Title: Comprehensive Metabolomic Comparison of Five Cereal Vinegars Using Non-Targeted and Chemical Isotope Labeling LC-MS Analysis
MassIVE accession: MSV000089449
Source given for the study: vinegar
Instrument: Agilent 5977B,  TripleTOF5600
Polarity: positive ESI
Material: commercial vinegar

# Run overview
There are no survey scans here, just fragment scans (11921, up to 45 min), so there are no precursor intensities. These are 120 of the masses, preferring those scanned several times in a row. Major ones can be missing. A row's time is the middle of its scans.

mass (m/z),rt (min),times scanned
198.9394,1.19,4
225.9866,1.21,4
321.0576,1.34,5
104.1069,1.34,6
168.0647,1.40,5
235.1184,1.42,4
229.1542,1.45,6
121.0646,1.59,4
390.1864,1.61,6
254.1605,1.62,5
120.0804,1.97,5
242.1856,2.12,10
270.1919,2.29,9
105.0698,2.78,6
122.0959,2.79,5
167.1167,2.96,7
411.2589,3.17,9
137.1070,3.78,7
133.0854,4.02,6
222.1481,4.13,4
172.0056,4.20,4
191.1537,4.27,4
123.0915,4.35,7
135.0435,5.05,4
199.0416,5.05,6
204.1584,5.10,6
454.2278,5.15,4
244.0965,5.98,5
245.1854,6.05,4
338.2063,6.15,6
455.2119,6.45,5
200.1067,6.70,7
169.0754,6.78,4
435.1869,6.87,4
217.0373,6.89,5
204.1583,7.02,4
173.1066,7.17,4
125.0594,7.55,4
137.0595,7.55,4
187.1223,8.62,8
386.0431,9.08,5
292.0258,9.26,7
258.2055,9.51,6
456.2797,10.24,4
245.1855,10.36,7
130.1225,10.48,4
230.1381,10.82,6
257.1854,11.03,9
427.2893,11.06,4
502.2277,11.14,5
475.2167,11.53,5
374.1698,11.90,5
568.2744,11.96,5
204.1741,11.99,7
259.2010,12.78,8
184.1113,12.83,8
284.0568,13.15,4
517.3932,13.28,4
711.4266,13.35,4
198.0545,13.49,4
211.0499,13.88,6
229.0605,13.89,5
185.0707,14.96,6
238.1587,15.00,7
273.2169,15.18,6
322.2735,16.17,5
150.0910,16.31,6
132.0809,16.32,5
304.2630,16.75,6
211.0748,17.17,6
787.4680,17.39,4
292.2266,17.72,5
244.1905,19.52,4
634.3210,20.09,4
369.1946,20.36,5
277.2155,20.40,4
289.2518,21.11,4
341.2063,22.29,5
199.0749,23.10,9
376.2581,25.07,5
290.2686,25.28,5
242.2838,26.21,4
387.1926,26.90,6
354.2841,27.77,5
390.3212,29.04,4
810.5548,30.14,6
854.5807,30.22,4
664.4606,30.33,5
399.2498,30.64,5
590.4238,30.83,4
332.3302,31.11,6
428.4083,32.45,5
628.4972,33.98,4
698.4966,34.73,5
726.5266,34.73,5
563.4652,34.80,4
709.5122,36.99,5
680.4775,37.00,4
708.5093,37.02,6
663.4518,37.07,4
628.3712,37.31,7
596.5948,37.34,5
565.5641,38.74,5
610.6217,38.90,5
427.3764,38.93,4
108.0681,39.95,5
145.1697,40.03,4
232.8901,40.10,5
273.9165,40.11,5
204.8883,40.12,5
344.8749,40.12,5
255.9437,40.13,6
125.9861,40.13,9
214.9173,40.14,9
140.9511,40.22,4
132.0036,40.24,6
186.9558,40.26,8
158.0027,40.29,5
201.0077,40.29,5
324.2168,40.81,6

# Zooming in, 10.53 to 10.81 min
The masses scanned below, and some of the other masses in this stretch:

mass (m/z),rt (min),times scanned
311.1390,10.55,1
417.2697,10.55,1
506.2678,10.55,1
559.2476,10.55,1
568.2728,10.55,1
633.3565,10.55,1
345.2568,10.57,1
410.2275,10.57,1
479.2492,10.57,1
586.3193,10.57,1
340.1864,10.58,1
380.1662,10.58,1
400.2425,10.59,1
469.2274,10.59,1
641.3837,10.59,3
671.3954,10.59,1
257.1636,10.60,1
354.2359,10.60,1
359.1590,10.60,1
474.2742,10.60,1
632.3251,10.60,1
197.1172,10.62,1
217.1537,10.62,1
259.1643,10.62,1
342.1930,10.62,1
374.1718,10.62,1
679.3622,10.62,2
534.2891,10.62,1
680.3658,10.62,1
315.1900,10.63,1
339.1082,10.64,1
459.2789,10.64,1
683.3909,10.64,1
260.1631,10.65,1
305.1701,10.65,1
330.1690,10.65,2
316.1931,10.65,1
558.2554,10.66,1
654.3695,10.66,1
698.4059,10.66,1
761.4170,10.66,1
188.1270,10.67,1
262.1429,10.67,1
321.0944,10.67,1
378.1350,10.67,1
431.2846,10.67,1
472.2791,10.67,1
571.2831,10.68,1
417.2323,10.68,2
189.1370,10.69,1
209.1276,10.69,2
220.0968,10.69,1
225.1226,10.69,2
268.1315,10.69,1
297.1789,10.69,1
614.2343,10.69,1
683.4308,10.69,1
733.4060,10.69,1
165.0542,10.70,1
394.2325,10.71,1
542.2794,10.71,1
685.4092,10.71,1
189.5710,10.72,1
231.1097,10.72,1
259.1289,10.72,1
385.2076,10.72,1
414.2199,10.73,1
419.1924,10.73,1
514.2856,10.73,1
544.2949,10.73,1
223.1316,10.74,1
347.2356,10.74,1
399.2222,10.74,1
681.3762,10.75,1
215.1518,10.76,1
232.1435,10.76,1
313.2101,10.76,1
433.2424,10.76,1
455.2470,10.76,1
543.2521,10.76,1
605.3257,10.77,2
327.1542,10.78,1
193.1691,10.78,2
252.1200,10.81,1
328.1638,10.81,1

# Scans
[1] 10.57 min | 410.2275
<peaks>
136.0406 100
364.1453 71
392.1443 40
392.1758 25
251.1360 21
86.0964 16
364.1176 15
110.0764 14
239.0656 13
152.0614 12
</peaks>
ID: Low-mass fragments fit 86.0964 C5H12N+. No formula scored well. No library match.

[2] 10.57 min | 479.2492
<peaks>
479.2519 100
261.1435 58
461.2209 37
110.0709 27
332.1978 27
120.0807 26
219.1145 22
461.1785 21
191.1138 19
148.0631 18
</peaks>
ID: Best ion formula, uncertain: C23H35N4O7+. (p = 0.57).
Peaks:
  479.2519: precursor
  332.1978: C18H26N3O3+ loss of C5H9NO4
  261.1435: C11H21N2O5+
  219.1145: C12H15N2O2+
  191.1138: C6H15N4O3+
  148.0631: C8H8N2O+•
  120.0807: C8H10N+
  110.0709: C5H8N3+

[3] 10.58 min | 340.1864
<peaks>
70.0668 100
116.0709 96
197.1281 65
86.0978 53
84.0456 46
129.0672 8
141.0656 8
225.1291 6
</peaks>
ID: Composition C16H26N3O5+; not identified further. (p = 1.00).
Peaks:
  197.1281: C10H17N2O2+ loss of C6H9NO3
  141.0656: C6H9N2O2+ loss of C10H17NO3
  116.0709: C5H10NO2+
  84.0456: C4H6NO+

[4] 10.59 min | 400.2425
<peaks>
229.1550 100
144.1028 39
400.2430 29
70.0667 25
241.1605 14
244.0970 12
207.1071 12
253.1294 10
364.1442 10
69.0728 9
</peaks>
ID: Ion C19H34N3O6+, likely [M+H]+ of C19H33N3O6; structure open. (p = 0.98).
Ranked candidates for C19H33N3O6 [M+H]+:
  CCC(C)C(NC(=O)C1CCCN1C(=O)C(NC(=O)C(C)O)C(C)C)C(=O)O (in silico): 0.12
  CC(C)CC(NC(=O)C1CCCN1C(=O)C(NC(=O)C(C)O)C(C)C)C(=O)O (in silico): 0.03
  not listed: 0.85
Peaks:
  400.2430: precursor
  253.1294: C13H19NO4+•
  241.1605: C17H21O+
  229.1550: C11H21N2O3+ loss of C8H13NO3
  144.1028: C7H14NO2+

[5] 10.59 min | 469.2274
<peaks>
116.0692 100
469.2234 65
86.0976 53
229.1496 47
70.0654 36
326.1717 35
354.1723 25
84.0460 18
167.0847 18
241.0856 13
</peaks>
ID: Low-mass fragments fit 86.0976 C5H12N+, 70.0654 C4H8N+. No formula scored well. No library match.

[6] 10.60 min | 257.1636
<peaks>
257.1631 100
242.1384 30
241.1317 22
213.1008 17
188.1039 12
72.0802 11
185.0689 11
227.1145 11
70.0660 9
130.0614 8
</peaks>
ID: Low-mass fragments fit 72.0802 C4H10N+, 70.0660 C4H8N+. No formula scored well. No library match.

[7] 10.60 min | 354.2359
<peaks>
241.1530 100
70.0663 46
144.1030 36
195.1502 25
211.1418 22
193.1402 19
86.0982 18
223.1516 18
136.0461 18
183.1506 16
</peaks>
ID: Best ion formula, uncertain: C18H32N3O4+.

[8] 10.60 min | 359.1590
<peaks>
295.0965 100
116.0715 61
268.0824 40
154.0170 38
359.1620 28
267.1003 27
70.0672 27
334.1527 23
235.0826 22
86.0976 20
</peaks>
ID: Low-mass fragments fit 116.0715 C5H10NO2+, 86.0976 C5H12N+. No formula scored well. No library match.

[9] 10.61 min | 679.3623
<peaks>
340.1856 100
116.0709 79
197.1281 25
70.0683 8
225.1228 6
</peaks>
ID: Composition C32H51N6O10+; not identified further. (p = 0.97).
Peaks:
  225.1228: C11H17N2O3+
  197.1281: C10H17N2O2+
  116.0709: C5H10NO2+

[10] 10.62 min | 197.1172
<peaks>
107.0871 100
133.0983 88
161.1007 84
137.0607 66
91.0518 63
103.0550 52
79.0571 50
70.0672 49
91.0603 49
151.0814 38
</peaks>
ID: Low-mass fragments fit 137.0607 C8H9O2+. No formula scored well. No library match.

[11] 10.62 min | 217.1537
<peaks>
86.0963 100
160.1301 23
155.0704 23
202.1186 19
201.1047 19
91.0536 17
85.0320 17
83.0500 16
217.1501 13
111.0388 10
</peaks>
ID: Best ion formula, uncertain: C10H21N2O3+. (p = 0.52).
Peaks:
  91.0536: C7H7+
  86.0963: C5H12N+ loss of C5H9NO3
  83.0500: C5H7O+ loss of C5H14N2O2

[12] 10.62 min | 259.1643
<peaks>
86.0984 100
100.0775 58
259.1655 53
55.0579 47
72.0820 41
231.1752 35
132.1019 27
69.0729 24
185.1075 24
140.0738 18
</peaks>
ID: Best ion formula, uncertain: C12H23N2O4+. Some main peaks are unassigned, so the spectrum may be mixed.

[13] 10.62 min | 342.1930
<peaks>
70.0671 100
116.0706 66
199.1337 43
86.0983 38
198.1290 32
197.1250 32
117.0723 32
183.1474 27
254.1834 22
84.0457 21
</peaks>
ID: Low-mass fragments fit 116.0706 C5H10NO2+. No formula scored well. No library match.

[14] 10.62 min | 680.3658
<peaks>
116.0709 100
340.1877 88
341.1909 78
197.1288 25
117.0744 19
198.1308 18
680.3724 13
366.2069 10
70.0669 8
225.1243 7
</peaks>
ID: Composition C32H51N6O10+; not identified further. What was isolated is the M+1 isotope of that ion. (p = 0.91)

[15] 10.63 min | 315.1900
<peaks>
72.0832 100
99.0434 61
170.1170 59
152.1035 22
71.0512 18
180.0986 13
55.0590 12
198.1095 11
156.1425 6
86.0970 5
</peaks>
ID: Ion C15H27N2O5+, likely [M+H]+ of C15H26N2O5; structure open. Some main peaks are unassigned, so the spectrum may be mixed.

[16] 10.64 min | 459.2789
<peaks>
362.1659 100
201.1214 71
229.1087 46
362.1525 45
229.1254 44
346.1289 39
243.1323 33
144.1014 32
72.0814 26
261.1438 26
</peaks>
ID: Low-mass fragments fit 72.0814 C4H10N+. No formula scored well. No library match.

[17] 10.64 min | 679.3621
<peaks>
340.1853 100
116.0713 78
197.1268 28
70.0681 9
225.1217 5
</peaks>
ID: Composition C32H51N6O10+; not identified further. (p = 0.97).
Peaks:
  197.1268: C8H15N5O+•
  116.0713: C5H10NO2+

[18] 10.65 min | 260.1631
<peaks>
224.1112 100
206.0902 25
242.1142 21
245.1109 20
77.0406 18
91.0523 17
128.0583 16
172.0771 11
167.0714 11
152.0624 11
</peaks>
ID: Best ion formula, uncertain: C16H22NO2+. Some main peaks are unassigned, so the spectrum may be mixed.

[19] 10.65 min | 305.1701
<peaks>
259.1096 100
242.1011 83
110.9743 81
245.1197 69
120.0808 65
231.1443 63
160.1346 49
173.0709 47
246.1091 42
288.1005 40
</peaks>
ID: Low-mass fragments fit 120.0808 C8H10N+. No formula scored well. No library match.

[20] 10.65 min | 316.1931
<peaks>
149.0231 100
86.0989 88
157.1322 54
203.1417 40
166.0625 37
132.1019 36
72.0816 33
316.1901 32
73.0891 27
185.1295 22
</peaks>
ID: Ion C15H27N2O5+, likely [M+H]+ of C15H26N2O5; structure open. What was isolated is the M+1 isotope of that ion. (p = 0.74)

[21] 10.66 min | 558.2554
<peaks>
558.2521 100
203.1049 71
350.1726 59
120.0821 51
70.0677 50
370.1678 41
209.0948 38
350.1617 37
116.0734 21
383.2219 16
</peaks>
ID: Ion C27H36N5O8+, likely [M+H]+ of C27H35N5O8; structure open. This scan alone may not settle the call. (p = 0.85).
Ranked candidates for C27H35N5O8 [M+H]+:
  O=C1CCC(C(=O)N2CCCC2C(=O)NC(Cc2ccccc2)C(=O)N2CCCC2C(=O)NC(CO)C(=O)O)N1 (in silico): 0.14
  not listed: 0.86
Peaks:
  558.2521: precursor
  350.1726: C17H24N3O5+
  203.1049: C11H13N3O+•

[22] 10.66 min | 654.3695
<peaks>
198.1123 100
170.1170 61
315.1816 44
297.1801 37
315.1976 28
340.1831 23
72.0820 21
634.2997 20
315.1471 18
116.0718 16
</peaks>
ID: Low-mass fragments fit 116.0718 C5H10NO2+. No formula scored well. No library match.

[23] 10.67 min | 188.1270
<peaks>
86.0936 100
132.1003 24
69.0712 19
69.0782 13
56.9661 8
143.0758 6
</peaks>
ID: Composition C9H18NO3+; not identified further. This scan alone may not settle the call. Some main peaks are unassigned, so the spectrum may be mixed.

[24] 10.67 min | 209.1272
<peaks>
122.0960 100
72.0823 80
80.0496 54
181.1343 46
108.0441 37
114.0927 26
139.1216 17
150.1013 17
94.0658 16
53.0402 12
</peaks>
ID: Composition C11H17N2O2+; not identified further. (p = 1.00).
Peaks:
  181.1343: C10H17N2O+ loss of CO
  122.0960: C8H12N+ loss of C3H5NO2
  108.0441: C6H6NO+ loss of C5H11NO
  94.0658: C6H8N+ loss of C5H9NO2
  80.0496: C5H6N+ loss of C6H11NO2

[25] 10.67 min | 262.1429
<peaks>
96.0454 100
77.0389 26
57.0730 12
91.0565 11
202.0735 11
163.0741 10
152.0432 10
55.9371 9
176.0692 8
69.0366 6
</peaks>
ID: Ion C15H20NO3+, likely [M+H]+ of C15H19NO3; structure open. (p = 0.91).
Peaks:
  96.0454: C5H6NO+ loss of C10H14O2
  77.0389: C6H5+ loss of C9H15NO3

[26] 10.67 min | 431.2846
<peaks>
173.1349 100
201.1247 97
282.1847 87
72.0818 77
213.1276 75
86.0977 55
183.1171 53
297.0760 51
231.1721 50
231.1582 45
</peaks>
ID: Low-mass fragments fit 72.0818 C4H10N+. No formula scored well. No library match.

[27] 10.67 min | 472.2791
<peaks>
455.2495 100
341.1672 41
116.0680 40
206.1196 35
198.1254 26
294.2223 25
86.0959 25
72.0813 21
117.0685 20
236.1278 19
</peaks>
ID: Low-mass fragments fit 86.0959 C5H12N+, 72.0813 C4H10N+. No formula scored well. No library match.

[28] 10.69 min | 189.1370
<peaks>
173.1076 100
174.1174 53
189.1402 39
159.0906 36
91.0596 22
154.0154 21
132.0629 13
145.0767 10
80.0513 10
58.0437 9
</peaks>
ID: Best ion formula, uncertain: C12H17N2+.

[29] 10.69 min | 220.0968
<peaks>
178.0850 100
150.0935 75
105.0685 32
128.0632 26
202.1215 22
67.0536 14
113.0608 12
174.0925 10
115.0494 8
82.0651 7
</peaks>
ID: Neutral losses: CH2O2 to 174.0925. Low-mass fragments fit 113.0608 C6H9O2+, 82.0651 C5H8N+, 67.0536 C5H7+. No formula scored well. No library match.

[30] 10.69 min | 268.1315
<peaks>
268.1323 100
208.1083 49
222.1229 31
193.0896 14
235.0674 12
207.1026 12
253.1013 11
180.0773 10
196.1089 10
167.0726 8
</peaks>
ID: Ion C17H18NO2+, likely [M+H]+ of C17H17NO2; structure open.

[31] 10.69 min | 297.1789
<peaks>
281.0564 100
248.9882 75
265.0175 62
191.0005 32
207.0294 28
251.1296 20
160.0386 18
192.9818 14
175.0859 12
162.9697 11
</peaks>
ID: Best ion formula, uncertain: C15H25N2O4+. This ion alone may not settle the call. Some main peaks are unassigned, so the spectrum may be mixed.

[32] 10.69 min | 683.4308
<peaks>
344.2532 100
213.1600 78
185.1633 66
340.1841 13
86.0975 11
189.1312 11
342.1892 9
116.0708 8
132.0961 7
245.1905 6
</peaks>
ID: Low-mass fragments fit 116.0708 C5H10NO2+, 86.0975 C5H12N+. No formula scored well. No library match.

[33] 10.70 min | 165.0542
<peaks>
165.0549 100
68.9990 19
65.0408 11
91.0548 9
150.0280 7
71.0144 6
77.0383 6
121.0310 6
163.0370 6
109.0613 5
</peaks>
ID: Best ion formula, uncertain: C9H9O3+. This spectrum alone may not be enough to confirm it.

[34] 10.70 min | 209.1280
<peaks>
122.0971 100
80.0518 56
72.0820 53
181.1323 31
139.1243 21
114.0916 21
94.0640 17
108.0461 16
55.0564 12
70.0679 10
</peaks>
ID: Best ion formula, uncertain: C11H17N2O2+. This spectrum alone may not be enough to confirm it.

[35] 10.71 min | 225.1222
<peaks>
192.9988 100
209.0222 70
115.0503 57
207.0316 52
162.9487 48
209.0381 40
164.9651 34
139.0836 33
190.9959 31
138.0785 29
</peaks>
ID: Best ion formula, uncertain: C11H17N2O3+. Some main peaks are unassigned, so the spectrum may be mixed.

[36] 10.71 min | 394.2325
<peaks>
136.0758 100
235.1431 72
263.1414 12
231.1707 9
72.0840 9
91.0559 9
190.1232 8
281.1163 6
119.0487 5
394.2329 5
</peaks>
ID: Ion C20H32N3O5+, likely [M+H]+ of C20H31N3O5; structure open. (p = 0.95).
Ranked candidates for C20H31N3O5 [M+H]+:
  Tyr-Val-Leu, CC(C)CC(NC(=O)C(NC(=O)C(N)Cc1ccc(O)cc1)C(C)C)C(=O)O: 0.11
  Tyr-Val-Ile, CCC(C)C(NC(=O)C(NC(=O)C(N)Cc1ccc(O)cc1)C(C)C)C(=O)O: 0.07
  not listed: 0.82
Peaks:
  394.2329: precursor
  235.1431: C13H19N2O2+ loss of C7H13NO3
  231.1707: C11H23N2O3+ loss of C9H9NO2
  190.1232: C12H16NO+
  136.0758: C8H10NO+
  119.0487: C8H7O+

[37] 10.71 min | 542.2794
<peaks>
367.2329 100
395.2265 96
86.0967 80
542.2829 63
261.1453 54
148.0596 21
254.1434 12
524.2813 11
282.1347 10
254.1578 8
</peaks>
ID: Ion C24H40N5O9+, likely [M+H]+ of C24H39N5O9; structure open. (p = 0.76).
Peaks:
  542.2829: precursor
  261.1453: C11H21N2O5+
  254.1434: C16H18N2O+•
  148.0596: C5H10NO4+
  86.0967: C5H12N+

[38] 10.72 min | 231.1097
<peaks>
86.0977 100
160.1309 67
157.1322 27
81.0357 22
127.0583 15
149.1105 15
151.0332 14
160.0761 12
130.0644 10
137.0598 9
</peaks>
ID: Composition C11H16N2NaO2+; not identified further. This ion alone may not settle the call.

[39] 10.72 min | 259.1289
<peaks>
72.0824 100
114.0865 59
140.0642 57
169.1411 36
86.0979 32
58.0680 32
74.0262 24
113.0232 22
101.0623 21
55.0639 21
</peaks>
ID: Low-mass fragments fit 113.0232 C5H5O3+. No formula scored well. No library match.

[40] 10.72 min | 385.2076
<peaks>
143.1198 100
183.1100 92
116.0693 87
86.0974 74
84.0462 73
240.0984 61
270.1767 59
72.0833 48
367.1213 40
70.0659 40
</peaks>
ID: Low-mass fragments fit 86.0974 C5H12N+, 70.0659 C4H8N+. No formula scored well. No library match.

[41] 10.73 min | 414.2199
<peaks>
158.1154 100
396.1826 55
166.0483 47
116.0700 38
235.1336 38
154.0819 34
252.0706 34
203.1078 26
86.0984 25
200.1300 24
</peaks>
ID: Low-mass fragments fit 116.0700 C5H10NO2+. No formula scored well. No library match.

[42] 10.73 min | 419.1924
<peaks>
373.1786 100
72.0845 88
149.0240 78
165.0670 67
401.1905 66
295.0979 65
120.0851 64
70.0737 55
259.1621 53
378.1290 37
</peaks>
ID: No formula scored well. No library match.

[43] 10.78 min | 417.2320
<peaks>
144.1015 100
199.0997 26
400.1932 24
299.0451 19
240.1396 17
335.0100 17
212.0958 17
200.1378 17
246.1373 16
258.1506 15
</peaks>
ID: Best ion formula, uncertain: C18H33N4O7+. This ion alone may not settle the call. (p = 0.71).
Peaks:
  258.1506: C16H20NO2+
  240.1396: C16H18NO+
  212.0958: C13H12N2O+•
  199.0997: C13H13NO+•
  144.1015: C7H14NO2+

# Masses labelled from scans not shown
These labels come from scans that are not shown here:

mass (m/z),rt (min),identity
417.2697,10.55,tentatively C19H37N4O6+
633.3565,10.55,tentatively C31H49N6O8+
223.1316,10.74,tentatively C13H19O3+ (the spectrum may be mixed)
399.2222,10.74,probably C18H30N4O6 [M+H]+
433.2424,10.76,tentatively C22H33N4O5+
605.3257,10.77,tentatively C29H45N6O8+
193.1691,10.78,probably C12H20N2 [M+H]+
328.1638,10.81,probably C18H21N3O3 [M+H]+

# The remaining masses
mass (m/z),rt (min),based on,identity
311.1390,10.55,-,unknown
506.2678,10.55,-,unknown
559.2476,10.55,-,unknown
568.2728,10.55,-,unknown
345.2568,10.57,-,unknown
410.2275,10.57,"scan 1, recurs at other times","unknown (perhaps background, or a peak's tail)"
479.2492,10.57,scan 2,tentatively C23H35N4O7+
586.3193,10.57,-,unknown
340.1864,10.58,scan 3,C16H26N3O5+
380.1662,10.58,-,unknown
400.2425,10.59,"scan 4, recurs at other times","probably C19H33N3O6 [M+H]+ (perhaps background, or a peak's tail)"
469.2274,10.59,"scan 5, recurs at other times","unknown (perhaps background, or a peak's tail)"
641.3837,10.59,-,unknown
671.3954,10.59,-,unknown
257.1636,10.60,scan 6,unknown
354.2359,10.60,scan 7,tentatively C18H32N3O4+
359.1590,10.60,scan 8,unknown
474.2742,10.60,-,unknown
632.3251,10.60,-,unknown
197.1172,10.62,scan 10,unknown
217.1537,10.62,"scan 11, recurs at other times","tentatively C10H21N2O3+ (perhaps background, or a peak's tail)"
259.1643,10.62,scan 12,tentatively C12H23N2O4+ (the spectrum may be mixed)
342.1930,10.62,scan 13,unknown
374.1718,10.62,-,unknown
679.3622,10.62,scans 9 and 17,C32H51N6O10+
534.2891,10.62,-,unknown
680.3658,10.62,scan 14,perhaps an isotope peak of C32H51N6O10+
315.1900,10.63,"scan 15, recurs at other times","probably C15H26N2O5 [M+H]+ (the spectrum may be mixed) (perhaps background, or a peak's tail)"
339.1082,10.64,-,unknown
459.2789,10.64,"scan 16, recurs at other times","unknown (perhaps background, or a peak's tail)"
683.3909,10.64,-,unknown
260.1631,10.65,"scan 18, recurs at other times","tentatively C16H22NO2+ (the spectrum may be mixed) (perhaps background, or a peak's tail)"
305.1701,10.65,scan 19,unknown
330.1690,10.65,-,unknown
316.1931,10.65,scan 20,perhaps an isotope peak of C15H27N2O5+
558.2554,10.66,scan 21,probably C27H35N5O8 [M+H]+
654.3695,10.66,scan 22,unknown
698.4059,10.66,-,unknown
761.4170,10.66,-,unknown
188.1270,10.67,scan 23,probably C9H18NO3+ (the spectrum may be mixed)
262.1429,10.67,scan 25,probably C15H19NO3 [M+H]+
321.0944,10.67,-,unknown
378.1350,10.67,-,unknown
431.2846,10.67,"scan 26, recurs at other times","unknown (perhaps background, or a peak's tail)"
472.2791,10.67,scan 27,unknown
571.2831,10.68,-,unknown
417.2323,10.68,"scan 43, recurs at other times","tentatively C18H33N4O7+ (perhaps background, or a peak's tail)"
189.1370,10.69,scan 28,tentatively C12H17N2+
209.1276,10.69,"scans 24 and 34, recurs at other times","C11H17N2O2+ (perhaps background, or a peak's tail)"
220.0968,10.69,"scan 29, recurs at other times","unknown (perhaps background, or a peak's tail)"
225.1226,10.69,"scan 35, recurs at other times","tentatively C11H17N2O3+ (the spectrum may be mixed) (perhaps background, or a peak's tail)"
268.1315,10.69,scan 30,probably C17H17NO2 [M+H]+
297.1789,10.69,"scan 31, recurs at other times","tentatively C15H25N2O4+ (the spectrum may be mixed) (perhaps background, or a peak's tail)"
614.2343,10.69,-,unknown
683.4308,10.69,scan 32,unknown
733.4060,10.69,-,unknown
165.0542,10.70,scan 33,tentatively C9H9O3+
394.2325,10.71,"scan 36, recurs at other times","probably C20H31N3O5 [M+H]+ (perhaps background, or a peak's tail)"
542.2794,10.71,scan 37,probably C24H39N5O9 [M+H]+
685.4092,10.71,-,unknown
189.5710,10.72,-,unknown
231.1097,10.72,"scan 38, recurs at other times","probably C11H16N2NaO2+ (perhaps background, or a peak's tail)"
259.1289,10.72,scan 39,unknown
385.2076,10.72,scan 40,unknown
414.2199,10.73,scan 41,unknown
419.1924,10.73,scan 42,unknown
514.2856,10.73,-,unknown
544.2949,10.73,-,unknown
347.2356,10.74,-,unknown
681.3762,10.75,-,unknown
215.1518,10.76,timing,probably [M+Na]+ of the molecule that gives 193.1691 (C12H20N2)
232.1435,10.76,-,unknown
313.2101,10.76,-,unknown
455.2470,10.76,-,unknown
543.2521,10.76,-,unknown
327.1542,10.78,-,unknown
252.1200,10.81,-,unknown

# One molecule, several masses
- At 10.78 min, 2 masses probably come from one molecule, C12H20N2: 193.1691 [M+H]+ and 215.1518 [M+Na]+.